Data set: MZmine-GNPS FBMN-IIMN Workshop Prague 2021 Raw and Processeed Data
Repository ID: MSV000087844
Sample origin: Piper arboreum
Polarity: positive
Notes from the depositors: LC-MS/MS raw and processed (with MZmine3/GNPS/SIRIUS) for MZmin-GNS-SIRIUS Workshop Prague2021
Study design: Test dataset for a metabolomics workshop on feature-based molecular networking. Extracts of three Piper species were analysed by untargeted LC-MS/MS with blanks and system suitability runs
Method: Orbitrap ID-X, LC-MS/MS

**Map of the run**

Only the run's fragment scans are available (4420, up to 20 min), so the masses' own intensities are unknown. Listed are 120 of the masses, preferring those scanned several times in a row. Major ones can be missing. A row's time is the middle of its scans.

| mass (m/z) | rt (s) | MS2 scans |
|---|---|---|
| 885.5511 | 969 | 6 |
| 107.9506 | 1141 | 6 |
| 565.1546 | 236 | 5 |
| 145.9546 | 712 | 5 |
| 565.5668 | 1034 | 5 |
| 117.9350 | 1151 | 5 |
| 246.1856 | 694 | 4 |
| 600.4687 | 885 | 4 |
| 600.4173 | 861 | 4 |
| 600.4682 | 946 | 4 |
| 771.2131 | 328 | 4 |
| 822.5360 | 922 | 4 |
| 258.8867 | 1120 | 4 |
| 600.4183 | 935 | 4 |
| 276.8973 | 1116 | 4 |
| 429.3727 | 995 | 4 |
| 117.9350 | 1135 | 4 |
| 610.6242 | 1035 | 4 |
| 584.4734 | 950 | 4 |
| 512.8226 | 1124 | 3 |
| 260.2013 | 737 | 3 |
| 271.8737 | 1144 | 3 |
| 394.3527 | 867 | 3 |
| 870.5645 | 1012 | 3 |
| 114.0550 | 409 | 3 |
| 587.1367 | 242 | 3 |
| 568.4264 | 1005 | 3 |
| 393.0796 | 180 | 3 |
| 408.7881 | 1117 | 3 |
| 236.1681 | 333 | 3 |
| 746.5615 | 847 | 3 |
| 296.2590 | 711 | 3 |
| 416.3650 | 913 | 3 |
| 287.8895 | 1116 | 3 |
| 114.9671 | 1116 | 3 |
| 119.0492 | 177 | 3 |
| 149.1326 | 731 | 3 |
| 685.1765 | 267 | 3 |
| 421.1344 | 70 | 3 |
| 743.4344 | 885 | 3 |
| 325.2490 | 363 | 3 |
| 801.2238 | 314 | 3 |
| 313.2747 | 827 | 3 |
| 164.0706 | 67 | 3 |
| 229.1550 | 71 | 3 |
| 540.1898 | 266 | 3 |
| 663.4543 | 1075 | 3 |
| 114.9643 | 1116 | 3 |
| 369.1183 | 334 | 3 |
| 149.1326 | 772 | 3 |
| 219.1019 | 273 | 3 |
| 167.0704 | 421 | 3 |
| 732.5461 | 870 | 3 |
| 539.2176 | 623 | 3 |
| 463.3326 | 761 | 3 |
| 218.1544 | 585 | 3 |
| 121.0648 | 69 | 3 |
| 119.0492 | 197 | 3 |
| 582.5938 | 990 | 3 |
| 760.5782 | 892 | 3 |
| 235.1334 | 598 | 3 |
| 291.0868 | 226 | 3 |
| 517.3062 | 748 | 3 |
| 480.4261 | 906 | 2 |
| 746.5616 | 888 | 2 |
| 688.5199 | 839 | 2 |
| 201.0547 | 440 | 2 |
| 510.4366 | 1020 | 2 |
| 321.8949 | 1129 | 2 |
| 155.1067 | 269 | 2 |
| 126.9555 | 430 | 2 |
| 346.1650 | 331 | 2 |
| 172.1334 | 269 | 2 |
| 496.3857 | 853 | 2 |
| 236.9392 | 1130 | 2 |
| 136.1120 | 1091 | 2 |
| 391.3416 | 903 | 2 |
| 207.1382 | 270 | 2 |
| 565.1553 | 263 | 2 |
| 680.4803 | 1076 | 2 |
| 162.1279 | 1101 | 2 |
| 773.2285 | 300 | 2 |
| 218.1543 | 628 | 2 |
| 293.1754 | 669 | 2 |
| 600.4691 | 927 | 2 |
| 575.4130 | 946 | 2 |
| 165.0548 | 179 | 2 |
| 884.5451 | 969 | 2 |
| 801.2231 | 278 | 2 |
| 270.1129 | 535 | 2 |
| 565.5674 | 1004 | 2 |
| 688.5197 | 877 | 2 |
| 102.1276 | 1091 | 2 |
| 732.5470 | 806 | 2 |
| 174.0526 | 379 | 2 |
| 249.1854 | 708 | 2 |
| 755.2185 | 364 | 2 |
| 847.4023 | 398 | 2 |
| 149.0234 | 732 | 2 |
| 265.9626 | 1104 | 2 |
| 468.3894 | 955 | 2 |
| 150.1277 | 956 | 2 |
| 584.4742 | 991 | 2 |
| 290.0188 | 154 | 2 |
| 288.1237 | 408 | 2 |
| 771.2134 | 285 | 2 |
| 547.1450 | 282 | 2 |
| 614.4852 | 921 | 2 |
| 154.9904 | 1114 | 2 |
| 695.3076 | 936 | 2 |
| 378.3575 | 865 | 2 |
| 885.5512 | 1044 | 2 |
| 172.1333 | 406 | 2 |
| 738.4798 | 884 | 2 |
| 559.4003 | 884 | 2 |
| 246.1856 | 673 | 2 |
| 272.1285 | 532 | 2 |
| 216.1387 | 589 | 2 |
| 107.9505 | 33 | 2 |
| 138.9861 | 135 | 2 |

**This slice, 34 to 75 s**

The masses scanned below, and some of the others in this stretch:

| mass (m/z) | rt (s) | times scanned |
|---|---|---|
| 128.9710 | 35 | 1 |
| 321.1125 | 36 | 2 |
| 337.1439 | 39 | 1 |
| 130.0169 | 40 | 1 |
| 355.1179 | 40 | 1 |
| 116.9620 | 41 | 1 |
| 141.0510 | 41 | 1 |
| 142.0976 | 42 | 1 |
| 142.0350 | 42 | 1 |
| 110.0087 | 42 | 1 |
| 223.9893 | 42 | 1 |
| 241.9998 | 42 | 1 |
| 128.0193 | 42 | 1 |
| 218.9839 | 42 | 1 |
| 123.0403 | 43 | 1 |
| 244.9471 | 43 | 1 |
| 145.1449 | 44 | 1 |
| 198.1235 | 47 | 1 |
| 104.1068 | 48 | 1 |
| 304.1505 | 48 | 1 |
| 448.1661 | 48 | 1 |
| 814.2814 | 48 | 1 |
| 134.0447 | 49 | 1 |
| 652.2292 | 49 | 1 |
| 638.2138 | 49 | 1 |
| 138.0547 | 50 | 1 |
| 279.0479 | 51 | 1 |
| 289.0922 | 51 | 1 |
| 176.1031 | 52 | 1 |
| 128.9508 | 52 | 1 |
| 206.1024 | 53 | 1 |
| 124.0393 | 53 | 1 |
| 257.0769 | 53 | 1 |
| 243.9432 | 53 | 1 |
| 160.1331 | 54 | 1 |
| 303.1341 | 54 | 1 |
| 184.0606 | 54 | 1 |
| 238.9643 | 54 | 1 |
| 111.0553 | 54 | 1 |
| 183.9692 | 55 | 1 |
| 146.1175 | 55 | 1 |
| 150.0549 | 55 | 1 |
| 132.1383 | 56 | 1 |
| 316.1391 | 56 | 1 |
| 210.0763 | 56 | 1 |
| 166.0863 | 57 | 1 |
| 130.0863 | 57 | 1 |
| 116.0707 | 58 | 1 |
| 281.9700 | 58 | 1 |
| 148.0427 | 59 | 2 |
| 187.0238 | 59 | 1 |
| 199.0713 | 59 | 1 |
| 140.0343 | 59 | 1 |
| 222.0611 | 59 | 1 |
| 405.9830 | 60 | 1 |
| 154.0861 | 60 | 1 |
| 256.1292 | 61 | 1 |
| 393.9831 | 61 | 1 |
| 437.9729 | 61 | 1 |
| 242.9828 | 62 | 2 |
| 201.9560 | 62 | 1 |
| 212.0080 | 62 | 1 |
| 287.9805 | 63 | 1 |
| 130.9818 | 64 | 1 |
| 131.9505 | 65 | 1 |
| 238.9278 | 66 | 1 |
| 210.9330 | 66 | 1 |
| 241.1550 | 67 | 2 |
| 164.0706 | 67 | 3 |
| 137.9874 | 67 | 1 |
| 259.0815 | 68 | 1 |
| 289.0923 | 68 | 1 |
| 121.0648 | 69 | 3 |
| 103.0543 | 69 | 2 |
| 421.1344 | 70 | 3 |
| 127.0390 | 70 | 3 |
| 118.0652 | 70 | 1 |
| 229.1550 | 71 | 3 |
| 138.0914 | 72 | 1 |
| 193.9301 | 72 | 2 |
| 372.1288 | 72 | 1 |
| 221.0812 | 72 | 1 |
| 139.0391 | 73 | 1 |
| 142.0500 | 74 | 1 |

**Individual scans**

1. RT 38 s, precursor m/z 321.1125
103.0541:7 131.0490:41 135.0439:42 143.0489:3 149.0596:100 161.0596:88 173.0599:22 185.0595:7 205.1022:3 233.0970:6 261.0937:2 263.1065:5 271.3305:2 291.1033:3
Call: Ion formula C20H17O4+; adduct and structure open.
Assigned peaks: m/z 103.0541 C8H7+; m/z 131.0490 C9H7O+; m/z 135.0439 C8H7O2+; m/z 149.0596 C9H9O2+; m/z 161.0596 C10H9O2+; m/z 173.0599 C11H9O2+; m/z 185.0595 C12H9O2+; m/z 263.1065 C18H15O2+ (C2H2O2 lost)

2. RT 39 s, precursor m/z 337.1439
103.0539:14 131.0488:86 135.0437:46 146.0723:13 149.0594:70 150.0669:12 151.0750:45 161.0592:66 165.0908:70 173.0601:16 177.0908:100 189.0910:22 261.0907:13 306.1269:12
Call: Ion formula C21H21O4+; adduct and structure open.
Assigned peaks: m/z 103.0539 C8H7+; m/z 131.0488 C9H7O+; m/z 135.0437 C8H7O2+; m/z 146.0723 C10H10O+•; m/z 149.0594 C9H9O2+; m/z 150.0669 C9H10O2+•; m/z 151.0750 C9H11O2+; m/z 161.0592 C10H9O2+; m/z 165.0908 C10H13O2+; m/z 173.0601 C11H9O2+; m/z 177.0908 C11H13O2+; m/z 189.0910 C12H13O2+; m/z 261.0907 C18H13O2+ (C3H8O2 lost)

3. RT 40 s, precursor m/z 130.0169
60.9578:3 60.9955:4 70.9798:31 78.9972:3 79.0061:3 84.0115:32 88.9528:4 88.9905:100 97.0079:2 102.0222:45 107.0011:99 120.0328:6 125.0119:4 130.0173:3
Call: Mass differences fit CO to 102.0222, CH2O2 to 84.0115.

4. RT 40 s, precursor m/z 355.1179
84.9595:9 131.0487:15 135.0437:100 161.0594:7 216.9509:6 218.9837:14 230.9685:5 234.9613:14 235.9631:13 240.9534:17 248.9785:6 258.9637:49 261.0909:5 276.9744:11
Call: C20H19O6+; most likely C20H18O6 as [M+H]+. No structure assigned. Some main peaks are unassigned, so the spectrum may be mixed.

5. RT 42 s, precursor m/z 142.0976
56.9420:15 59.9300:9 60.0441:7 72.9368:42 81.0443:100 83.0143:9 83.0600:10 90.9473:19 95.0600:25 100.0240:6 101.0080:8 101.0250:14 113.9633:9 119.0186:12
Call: [M+H]+ of C6H11N3O; a weak lead is Histidinol, NC(CO)Cc1c[nH]cn1 or something close to it.
Ranked candidates for C6H11N3O [M+H]+: Histidinol, NC(CO)Cc1c[nH]cn1: 0.44; something else: 0.56
Assigned peaks: m/z 60.0441 C2H6NO+ (C4H6N2 lost); m/z 81.0443 C4H5N2+ (C2H7NO lost); m/z 83.0600 C4H7N2+ (C2H5NO lost); m/z 95.0600 C5H7N2+ (CH5NO lost)

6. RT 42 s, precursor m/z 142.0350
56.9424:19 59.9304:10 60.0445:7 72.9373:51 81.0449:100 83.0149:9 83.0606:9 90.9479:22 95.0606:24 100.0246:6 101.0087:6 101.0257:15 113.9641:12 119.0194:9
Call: Unassigned.

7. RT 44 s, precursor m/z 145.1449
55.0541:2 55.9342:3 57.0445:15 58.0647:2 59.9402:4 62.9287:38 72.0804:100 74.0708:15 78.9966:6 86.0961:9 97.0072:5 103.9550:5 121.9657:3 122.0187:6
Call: C6H17N4+; most likely C6H16N4 as [M+H]+. No structure assigned. Likely class: Organonitrogen compounds. This scan alone may not settle the call.
Ranked candidates for C6H16N4 [M+H]+: Homoagmatine, N=C(N)NCCCCCN: 0.38; something else: 0.62
Assigned peaks: m/z 57.0445 C2H5N2+ (C4H12N2 lost); m/z 72.0804 C4H10N+ (C2H7N3 lost); m/z 86.0961 C5H12N+ (CH5N3 lost)

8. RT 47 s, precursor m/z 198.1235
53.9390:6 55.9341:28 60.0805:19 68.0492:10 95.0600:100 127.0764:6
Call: [M+H]+ of C9H15N3O2, probably Hercynine, C[N+](C)(C)C(Cc1cnc[nH]1)C(=O)[O-]. Likely class: Carboxylic acids and derivatives.
Ranked candidates for C9H15N3O2 [M+H]+: Hercynine, C[N+](C)(C)C(Cc1cnc[nH]1)C(=O)[O-]: 0.77; something else: 0.23
Assigned peaks: m/z 60.0805 C3H10N+ protonated trimethylamine; m/z 68.0492 C4H6N+; m/z 95.0600 C5H7N2+

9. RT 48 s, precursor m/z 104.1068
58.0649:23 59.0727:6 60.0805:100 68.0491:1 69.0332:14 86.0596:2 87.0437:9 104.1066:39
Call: [M]+ of C5H14NO: Choline, C[N+](C)(C)CCO. Likely class: Organonitrogen compounds.
Ranked candidates for C5H14NO [M]+: Choline, C[N+](C)(C)CCO: 0.92; something else: 0.08
Assigned peaks: m/z 58.0649 C3H8N+ dimethyliminium; m/z 60.0805 C3H10N+ protonated trimethylamine; m/z 104.1066 C5H14NO+ (precursor)

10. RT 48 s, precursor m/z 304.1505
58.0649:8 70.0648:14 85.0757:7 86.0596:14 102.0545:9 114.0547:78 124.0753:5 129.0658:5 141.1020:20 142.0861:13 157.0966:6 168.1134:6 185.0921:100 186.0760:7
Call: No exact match. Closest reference: Deoxymugineic acid (DMA), O=C(O)C(O)CCNC(CCN1CCC1C(=O)O)C(=O)O ([M+H]+ 305.1343), shifted by -0.9840 (+HN -O). Likely C12H21N3O6, observed as [M+H]+. Likely change: O replaced by NH (such as acid to amide). The link is tentative.
Assigned peaks: m/z 70.0648 C4H8N+; m/z 85.0757 C4H9N2+; m/z 86.0596 C4H8NO+; m/z 102.0545 C4H8NO2+; m/z 114.0547 C5H8NO2+; m/z 129.0658 C5H9N2O2+; m/z 141.1020 C7H13N2O+; m/z 142.0861 C7H12NO2+; m/z 157.0966 C7H13N2O2+; m/z 168.1134 C8H14N3O+; m/z 185.0921 C8H13N2O3+; m/z 186.0760 C8H12NO4+

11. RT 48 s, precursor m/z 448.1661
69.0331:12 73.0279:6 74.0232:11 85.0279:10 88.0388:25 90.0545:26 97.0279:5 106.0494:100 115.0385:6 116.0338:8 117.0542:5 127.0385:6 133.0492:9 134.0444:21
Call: Ranked ion formulas (unconfirmed): C15H30NO14+, score 0.83. Under C15H30NO14+: fragment formulas: 133.0492 C5H9O4+, 127.0385 C6H7O3+, 117.0542 C5H9O3+, 115.0385 C5H7O3+, 97.0279 C5H5O2+, 85.0279 C4H5O2+, 73.0279 C3H5O2+, 69.0331 C4H5O+.

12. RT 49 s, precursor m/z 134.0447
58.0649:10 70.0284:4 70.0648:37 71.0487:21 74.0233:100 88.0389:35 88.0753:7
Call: Ion formula C4H8NO4+; adduct and structure open. Likely class: Carboxylic acids and derivatives.
Assigned peaks: m/z 70.0284 C3H4NO+ (CH2O2 + H2O lost); m/z 74.0233 C2H4NO2+ (C2H4O2 lost); m/z 88.0389 C3H6NO2+ (CH2O2 lost)

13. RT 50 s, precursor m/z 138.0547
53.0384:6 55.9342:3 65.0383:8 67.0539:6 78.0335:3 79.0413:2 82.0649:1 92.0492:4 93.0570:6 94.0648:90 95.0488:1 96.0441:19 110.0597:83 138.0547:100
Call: Ion formula C7H8NO2+; adduct and structure open.
Assigned peaks: m/z 53.0384 C4H5+ (C3H3NO2 lost); m/z 65.0383 C5H5+ (C2H3NO2 lost); m/z 67.0539 C5H7+ (C2HNO2 lost); m/z 92.0492 C6H6N+ (CH2O2 lost); m/z 94.0648 C6H8N+ (CO2 lost); m/z 96.0441 C5H6NO+ (C2H2O lost); m/z 110.0597 C6H8NO+ (CO lost); m/z 138.0547 C7H8NO2+ (precursor)

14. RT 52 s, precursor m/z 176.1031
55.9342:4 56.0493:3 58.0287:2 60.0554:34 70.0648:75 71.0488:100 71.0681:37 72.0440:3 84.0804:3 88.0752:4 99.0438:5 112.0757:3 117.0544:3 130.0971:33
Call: Tentatively 5-Guanidino-2-hydroxypentanoic acid, N=C(N)NCCCC(O)C(=O)O (C6H13N3O3, [M+H]+).
Ranked candidates for C6H13N3O3 [M+H]+: 5-Guanidino-2-hydroxypentanoic acid, N=C(N)NCCCC(O)C(=O)O: 0.60; something else: 0.40
Assigned peaks: m/z 70.0648 C4H8N+; m/z 71.0488 C4H7O+; m/z 99.0438 C5H7O2+ (CH7N3O lost); m/z 130.0971 C5H12N3O+ (CH2O2 lost)

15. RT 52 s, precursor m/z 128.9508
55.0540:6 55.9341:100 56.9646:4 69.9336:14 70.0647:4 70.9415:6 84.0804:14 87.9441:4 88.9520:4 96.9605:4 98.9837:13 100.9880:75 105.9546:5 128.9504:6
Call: Reads as iron adduct ion (FeC2H3NO2+).

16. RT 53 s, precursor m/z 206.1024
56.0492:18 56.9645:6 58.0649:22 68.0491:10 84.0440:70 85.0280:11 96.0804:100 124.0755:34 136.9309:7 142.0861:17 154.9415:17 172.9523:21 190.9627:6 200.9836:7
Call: C8H16NO5+; most likely C8H15NO5 as [M+H]+. No structure assigned. Likely class: Carboxylic acids and derivatives.
Ranked candidates for C8H15NO5 [M+H]+: 2-(2-hydroxypropylamino)pentanedioic acid, CC(O)CNC(CCC(=O)O)C(=O)O: 0.19; something else: 0.81
Assigned peaks: m/z 56.0492 C3H6N+; m/z 58.0649 C3H8N+; m/z 68.0491 C4H6N+; m/z 84.0440 C4H6NO+; m/z 85.0280 C4H5O2+; m/z 96.0804 C6H10N+; m/z 124.0755 C7H10NO+; m/z 142.0861 C7H12NO2+ (CH2O2 + H2O lost)

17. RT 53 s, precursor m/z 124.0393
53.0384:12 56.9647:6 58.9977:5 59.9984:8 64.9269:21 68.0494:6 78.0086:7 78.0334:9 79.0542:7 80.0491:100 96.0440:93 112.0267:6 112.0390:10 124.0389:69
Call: [M+H]+ of nicotinic acid (C6H5NO2); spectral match. O=C(O)c1cccnc1 The spectrum does not separate it from Isonicotinic acid (O=C(O)c1ccncc1).
Assigned peaks: m/z 53.0384 C4H5+ (C2HNO2 lost); m/z 68.0494 C4H6N+ (C2O2 lost); m/z 78.0334 C5H4N+ (CH2O2 lost); m/z 80.0491 C5H6N+ (CO2 lost); m/z 96.0440 C5H6NO+ (CO lost); m/z 124.0389 C6H6NO2+ (precursor)

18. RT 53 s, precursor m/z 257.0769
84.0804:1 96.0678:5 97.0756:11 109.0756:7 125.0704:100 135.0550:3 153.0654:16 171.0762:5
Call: Ion formula C10H13N2O6+; adduct and structure open.
Ranked candidates for C10H12N2O6 [M+H]+: Cn1cncc1CC(OC(=O)CC(=O)O)C(=O)O (in silico): 0.12; something else: 0.88
Assigned peaks: m/z 97.0756 C5H9N2+; m/z 109.0756 C6H9N2+; m/z 125.0704 C6H9N2O+; m/z 153.0654 C7H9N2O2+; m/z 171.0762 C7H11N2O3+ (C3H2O3 lost)

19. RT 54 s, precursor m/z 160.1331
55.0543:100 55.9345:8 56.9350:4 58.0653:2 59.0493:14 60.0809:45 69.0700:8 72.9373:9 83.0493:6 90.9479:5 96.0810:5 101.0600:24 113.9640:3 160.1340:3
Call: Ion formula C8H18NO2+; adduct and structure open.
Assigned peaks: m/z 55.0543 C4H7+; m/z 59.0493 C3H7O+; m/z 60.0809 C3H10N+; m/z 69.0700 C5H9+ (C3H9NO2 lost); m/z 83.0493 C5H7O+; m/z 96.0810 C6H10N+; m/z 101.0600 C5H9O2+ (C3H9N lost); m/z 160.1340 C8H18NO2+ (precursor)

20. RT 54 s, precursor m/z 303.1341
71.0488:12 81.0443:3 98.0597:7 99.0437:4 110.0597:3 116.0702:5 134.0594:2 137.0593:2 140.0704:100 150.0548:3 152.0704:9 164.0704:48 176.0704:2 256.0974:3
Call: C16H19N2O4+; most likely C16H18N2O4 as [M+H]+. No structure assigned.
Ranked candidates for C16H18N2O4 [M+H]+: Cc1ncc(CO)c(C2NCCc3cc(O)c(O)cc32)c1O: 0.24; N=C(CCc1noc2c1C(=O)CCC2)C1=C(O)CCCC1=O: 0.05; Cc1cc(O)c(C2NCCc3cc(O)c(O)cc32)c(=O)n1C (in silico): 0.03; something else: 0.68
Assigned peaks: m/z 71.0488 C4H7O+; m/z 98.0597 C5H8NO+; m/z 99.0437 C5H7O2+; m/z 116.0702 C5H10NO2+; m/z 140.0704 C7H10NO2+; m/z 152.0704 C8H10NO2+; m/z 164.0704 C9H10NO2+

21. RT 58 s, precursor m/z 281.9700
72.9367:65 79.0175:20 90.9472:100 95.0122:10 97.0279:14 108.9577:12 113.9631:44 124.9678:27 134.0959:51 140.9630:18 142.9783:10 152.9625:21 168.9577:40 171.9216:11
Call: Likely inorganic or metal-containing ion.

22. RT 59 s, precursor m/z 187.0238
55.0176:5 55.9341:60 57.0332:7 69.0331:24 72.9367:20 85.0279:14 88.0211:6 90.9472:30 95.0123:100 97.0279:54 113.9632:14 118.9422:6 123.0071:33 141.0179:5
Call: C7H7O6+; most likely C7H6O6 as [M+H]+. No structure assigned.
Ranked candidates for C7H6O6 [M+H]+: 4-carboxy-2-hydroxy-cis,cis-muconate 6-semialdehyde, O=CC=C(C=C(O)C(=O)O)C(=O)O: 0.10; something else: 0.90
Assigned peaks: m/z 55.0176 C3H3O+; m/z 57.0332 C3H5O+; m/z 69.0331 C4H5O+; m/z 85.0279 C4H5O2+; m/z 95.0123 C5H3O2+ (C2H4O4 lost); m/z 97.0279 C5H5O2+ (C2H2O4 lost); m/z 141.0179 C6H5O4+ (CH2O2 lost)

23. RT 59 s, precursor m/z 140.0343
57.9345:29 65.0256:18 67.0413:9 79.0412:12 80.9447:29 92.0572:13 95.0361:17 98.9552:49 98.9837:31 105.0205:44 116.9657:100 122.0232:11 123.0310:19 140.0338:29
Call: Ion formula probably C6H6NO3+. Some main peaks are unassigned, so the spectrum may be mixed.

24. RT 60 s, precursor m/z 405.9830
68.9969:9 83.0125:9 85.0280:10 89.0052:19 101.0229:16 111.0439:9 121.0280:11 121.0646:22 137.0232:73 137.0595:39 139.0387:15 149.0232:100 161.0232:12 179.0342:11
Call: Small ions: 139.0387 C7H7O3+, 121.0646 C8H9O+, 111.0439 C6H7O2+, 101.0229 C4H5O3+, 85.0280 C4H5O2+, 83.0125 C4H3O2+.

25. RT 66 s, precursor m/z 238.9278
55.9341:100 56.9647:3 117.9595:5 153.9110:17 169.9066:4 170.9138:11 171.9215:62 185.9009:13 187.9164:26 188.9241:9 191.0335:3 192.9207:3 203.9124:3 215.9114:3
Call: Likely inorganic or metal-containing ion.

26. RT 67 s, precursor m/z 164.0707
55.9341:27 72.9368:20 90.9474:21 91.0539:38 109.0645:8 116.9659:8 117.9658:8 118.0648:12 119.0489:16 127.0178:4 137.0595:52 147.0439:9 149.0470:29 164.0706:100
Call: Ion formula C9H10NO2+; adduct and structure open.
Assigned peaks: m/z 91.0539 C7H7+ (C2H3NO2 lost); m/z 109.0645 C7H9O+ (C2HNO lost); m/z 118.0648 C8H8N+ (CH2O2 lost); m/z 119.0489 C8H7O+ (CH3NO lost); m/z 137.0595 C8H9O2+ (HCN lost); m/z 147.0439 C9H7O2+ (NH3 lost); m/z 149.0470 C8H7NO2+•; m/z 164.0706 C9H10NO2+ (precursor)

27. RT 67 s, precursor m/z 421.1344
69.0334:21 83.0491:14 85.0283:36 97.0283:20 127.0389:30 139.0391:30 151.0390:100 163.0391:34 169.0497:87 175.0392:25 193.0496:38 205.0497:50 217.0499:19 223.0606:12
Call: C17H25O12+; most likely C17H24O12 as [M+H]+. No structure assigned. Likely class: Organooxygen compounds.
Assigned peaks: m/z 69.0334 C4H5O+; m/z 83.0491 C5H7O+; m/z 85.0283 C4H5O2+; m/z 97.0283 C5H5O2+; m/z 127.0389 C6H7O3+; m/z 139.0391 C7H7O3+; m/z 151.0390 C8H7O3+; m/z 163.0391 C9H7O3+; m/z 169.0497 C8H9O4+; m/z 175.0392 C10H7O3+; m/z 193.0496 C10H9O4+; m/z 205.0497 C11H9O4+; m/z 217.0499 C12H9O4+

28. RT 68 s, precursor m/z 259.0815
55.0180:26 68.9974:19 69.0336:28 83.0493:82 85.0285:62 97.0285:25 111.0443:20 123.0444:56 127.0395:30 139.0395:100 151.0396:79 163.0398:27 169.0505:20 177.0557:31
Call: C11H15O7+; most likely C11H14O7 as [M+H]+. No structure assigned.
Assigned peaks: m/z 55.0180 C3H3O+; m/z 68.9974 C3HO2+; m/z 69.0336 C4H5O+; m/z 83.0493 C5H7O+; m/z 85.0285 C4H5O2+; m/z 97.0285 C5H5O2+; m/z 111.0443 C6H7O2+; m/z 123.0444 C7H7O2+; m/z 127.0395 C6H7O3+; m/z 139.0395 C7H7O3+

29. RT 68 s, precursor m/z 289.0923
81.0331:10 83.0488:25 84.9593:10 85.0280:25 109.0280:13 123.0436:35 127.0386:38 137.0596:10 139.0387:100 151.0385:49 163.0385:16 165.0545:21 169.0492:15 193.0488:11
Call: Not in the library, but it fragments like 2-(hydroxymethyl)-6-(3-hydroxy-5-methylphenoxy)oxane-3,4,5-triol (Cc1cc(O)cc(OC2OC(CO)C(O)C(O)C2O)c1) offset by +1.9793 = +O -CH2. Formula C12H16O8, [M+H]+. The link is tentative.
Assigned peaks: m/z 81.0331 C5H5O+; m/z 83.0488 C5H7O+; m/z 85.0280 C4H5O2+; m/z 109.0280 C6H5O2+; m/z 123.0436 C7H7O2+; m/z 127.0386 C6H7O3+; m/z 137.0596 C8H9O2+; m/z 139.0387 C7H7O3+; m/z 151.0385 C8H7O3+; m/z 163.0385 C9H7O3+; m/z 165.0545 C9H9O3+; m/z 169.0492 C8H9O4+; m/z 193.0488 C10H9O4+

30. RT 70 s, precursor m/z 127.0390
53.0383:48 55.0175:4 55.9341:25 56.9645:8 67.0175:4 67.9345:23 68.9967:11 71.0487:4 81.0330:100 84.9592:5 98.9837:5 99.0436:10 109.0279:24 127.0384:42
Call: Ion formula C6H7O3+; adduct and structure open.
Assigned peaks: m/z 53.0383 C4H5+ (C2H2O3 lost); m/z 68.9967 C3HO2+ (C3H6O lost); m/z 71.0487 C4H7O+ (C2O2 lost); m/z 81.0330 C5H5O+ (CH2O2 lost); m/z 99.0436 C5H7O2+ (CO lost); m/z 109.0279 C6H5O2+ (H2O lost); m/z 127.0384 C6H7O3+ (precursor)

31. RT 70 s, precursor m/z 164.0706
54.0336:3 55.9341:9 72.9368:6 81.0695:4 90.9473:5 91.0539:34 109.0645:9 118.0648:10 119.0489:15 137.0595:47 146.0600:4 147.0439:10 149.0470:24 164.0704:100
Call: Ion formula C9H10NO2+; adduct and structure open.
Assigned peaks: m/z 54.0336 C3H4N+; m/z 81.0695 C6H9+ (C3HNO2 lost); m/z 91.0539 C7H7+ (C2H3NO2 lost); m/z 109.0645 C7H9O+ (C2HNO lost); m/z 118.0648 C8H8N+ (CH2O2 lost); m/z 119.0489 C8H7O+ (CH3NO lost); m/z 137.0595 C8H9O2+ (HCN lost); m/z 146.0600 C9H8NO+ (H2O lost); m/z 147.0439 C9H7O2+ (NH3 lost); m/z 149.0470 C8H7NO2+•; m/z 164.0704 C9H10NO2+ (precursor)

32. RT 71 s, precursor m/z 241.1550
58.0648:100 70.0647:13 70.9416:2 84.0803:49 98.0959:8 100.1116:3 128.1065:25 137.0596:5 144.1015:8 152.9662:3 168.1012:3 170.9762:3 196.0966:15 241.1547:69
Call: Ion formula C12H21N2O3+; adduct and structure open. Likely class: Carboxylic acids and derivatives.
Assigned peaks: m/z 58.0648 C3H8N+; m/z 70.0647 C4H8N+; m/z 84.0803 C5H10N+; m/z 98.0959 C6H12N+; m/z 128.1065 C7H14NO+; m/z 137.0596 C8H9O2+; m/z 144.1015 C7H14NO2+ (C5H7NO lost); m/z 196.0966 C10H14NO3+ (C2H7N lost); m/z 241.1547 C12H21N2O3+ (precursor)

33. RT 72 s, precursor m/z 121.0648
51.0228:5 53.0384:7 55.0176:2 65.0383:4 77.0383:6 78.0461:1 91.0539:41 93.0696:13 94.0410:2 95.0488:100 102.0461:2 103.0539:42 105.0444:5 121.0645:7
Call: Ion formula C8H9O+; adduct and structure open.
Assigned peaks: m/z 51.0228 C4H3+ (C4H6O lost); m/z 53.0384 C4H5+ (C4H4O lost); m/z 77.0383 C6H5+ (C2H4O lost); m/z 91.0539 C7H7+ (CH2O lost); m/z 93.0696 C7H9+ (CO lost); m/z 95.0488 C6H7O+ (C2H2 lost); m/z 103.0539 C8H7+ (H2O lost); m/z 121.0645 C8H9O+ (precursor)

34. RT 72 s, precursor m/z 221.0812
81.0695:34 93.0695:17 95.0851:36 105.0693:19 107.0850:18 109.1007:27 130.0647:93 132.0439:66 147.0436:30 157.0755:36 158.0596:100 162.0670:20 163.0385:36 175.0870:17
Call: Ion formula C12H13O4+; adduct and structure open.

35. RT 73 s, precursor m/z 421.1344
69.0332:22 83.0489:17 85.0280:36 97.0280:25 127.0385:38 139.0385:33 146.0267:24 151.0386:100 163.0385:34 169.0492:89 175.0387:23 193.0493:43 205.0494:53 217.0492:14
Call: Ion formula C17H25O12+; adduct and structure open. Likely class: Organooxygen compounds.
Assigned peaks: m/z 69.0332 C4H5O+; m/z 83.0489 C5H7O+; m/z 85.0280 C4H5O2+; m/z 97.0280 C5H5O2+; m/z 127.0385 C6H7O3+; m/z 139.0385 C7H7O3+; m/z 151.0386 C8H7O3+; m/z 163.0385 C9H7O3+; m/z 169.0492 C8H9O4+; m/z 175.0387 C10H7O3+; m/z 193.0493 C10H9O4+; m/z 205.0494 C11H9O4+; m/z 217.0492 C12H9O4+

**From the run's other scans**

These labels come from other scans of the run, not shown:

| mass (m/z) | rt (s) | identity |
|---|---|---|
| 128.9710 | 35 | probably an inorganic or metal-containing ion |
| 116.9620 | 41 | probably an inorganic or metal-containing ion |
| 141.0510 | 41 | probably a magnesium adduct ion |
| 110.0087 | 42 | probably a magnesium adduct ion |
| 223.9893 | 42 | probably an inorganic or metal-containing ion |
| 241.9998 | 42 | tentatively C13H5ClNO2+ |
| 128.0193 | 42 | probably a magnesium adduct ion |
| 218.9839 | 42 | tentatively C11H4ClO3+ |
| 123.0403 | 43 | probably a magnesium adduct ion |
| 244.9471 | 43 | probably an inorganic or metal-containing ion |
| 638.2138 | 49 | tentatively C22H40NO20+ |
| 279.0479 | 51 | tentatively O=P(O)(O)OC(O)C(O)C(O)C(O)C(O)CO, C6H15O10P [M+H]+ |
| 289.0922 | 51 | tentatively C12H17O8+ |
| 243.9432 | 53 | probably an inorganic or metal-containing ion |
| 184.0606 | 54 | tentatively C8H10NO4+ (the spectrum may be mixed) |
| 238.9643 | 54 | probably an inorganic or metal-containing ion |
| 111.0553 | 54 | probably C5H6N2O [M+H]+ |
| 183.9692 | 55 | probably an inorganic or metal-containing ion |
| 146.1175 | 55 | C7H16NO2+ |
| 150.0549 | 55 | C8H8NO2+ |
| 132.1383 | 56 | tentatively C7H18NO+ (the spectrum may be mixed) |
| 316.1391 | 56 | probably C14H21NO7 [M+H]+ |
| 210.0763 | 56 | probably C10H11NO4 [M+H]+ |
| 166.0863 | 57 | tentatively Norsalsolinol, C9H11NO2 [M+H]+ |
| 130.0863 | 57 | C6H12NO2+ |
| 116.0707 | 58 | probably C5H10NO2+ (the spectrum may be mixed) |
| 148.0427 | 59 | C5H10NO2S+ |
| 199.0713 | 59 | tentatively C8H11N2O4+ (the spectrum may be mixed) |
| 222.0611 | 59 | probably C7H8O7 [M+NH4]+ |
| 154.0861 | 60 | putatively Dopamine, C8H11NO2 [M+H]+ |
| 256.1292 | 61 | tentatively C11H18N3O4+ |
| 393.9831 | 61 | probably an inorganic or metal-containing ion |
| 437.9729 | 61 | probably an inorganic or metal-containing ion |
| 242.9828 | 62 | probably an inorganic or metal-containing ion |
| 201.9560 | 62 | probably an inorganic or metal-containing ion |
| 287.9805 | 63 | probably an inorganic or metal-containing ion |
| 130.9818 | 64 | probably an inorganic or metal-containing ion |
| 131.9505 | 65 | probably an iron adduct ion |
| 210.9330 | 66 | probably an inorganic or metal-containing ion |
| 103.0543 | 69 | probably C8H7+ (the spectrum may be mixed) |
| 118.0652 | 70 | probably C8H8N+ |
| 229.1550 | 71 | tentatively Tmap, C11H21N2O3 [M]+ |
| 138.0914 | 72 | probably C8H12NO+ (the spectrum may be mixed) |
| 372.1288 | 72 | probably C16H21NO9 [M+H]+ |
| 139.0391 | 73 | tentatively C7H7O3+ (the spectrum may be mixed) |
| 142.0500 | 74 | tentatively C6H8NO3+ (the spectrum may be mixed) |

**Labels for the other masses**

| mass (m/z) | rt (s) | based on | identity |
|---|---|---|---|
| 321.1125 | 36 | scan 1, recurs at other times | C20H17O4+ (perhaps background, or a peak's tail) |
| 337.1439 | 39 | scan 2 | C21H21O4+ |
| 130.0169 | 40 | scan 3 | unknown |
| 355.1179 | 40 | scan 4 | probably C20H18O6 [M+H]+ (the spectrum may be mixed) |
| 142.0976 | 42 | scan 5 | tentatively Histidinol or an isomer, C6H11N3O [M+H]+ |
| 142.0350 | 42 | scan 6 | unknown |
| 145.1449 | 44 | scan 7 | probably C6H16N4 [M+H]+ |
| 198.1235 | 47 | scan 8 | likely Hercynine, C9H15N3O2 [M+H]+ |
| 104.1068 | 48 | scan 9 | Choline, C5H14NO [M]+ |
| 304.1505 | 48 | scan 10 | probably C12H21N3O6 [M+H]+ |
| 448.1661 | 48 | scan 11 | unknown |
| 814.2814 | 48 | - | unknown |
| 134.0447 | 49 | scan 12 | C4H8NO4+ |
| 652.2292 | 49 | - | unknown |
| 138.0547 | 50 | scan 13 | C7H8NO2+ |
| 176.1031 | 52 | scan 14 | tentatively 5-Guanidino-2-hydroxypentanoic acid, C6H13N3O3 [M+H]+ |
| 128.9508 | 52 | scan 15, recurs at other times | probably an iron adduct ion (perhaps background, or a peak's tail) |
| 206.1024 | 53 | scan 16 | probably C8H15NO5 [M+H]+ |
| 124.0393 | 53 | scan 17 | putatively nicotinic acid or an isomer, C6H5NO2 [M+H]+ |
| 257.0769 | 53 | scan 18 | C10H13N2O6+ |
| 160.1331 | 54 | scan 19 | C8H18NO2+ |
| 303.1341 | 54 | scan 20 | probably C16H18N2O4 [M+H]+ |
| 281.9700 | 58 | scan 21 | probably an inorganic or metal-containing ion |
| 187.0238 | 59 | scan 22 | probably C7H6O6 [M+H]+ |
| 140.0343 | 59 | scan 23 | tentatively C6H6NO3+ (the spectrum may be mixed) |
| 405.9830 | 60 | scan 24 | unknown |
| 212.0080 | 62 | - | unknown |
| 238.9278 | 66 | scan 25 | probably an inorganic or metal-containing ion |
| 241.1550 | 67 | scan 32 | C12H21N2O3+ |
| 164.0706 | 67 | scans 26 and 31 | C9H10NO2+ |
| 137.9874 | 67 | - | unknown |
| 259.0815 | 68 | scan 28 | probably C11H14O7 [M+H]+ |
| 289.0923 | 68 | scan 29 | probably C12H16O8 [M+H]+ |
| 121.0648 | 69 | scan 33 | C8H9O+ |
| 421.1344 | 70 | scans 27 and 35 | probably C17H24O12 [M+H]+ |
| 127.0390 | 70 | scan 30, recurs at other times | C6H7O3+ (perhaps background, or a peak's tail) |
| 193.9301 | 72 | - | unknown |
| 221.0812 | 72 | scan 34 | probably C12H13O4+ |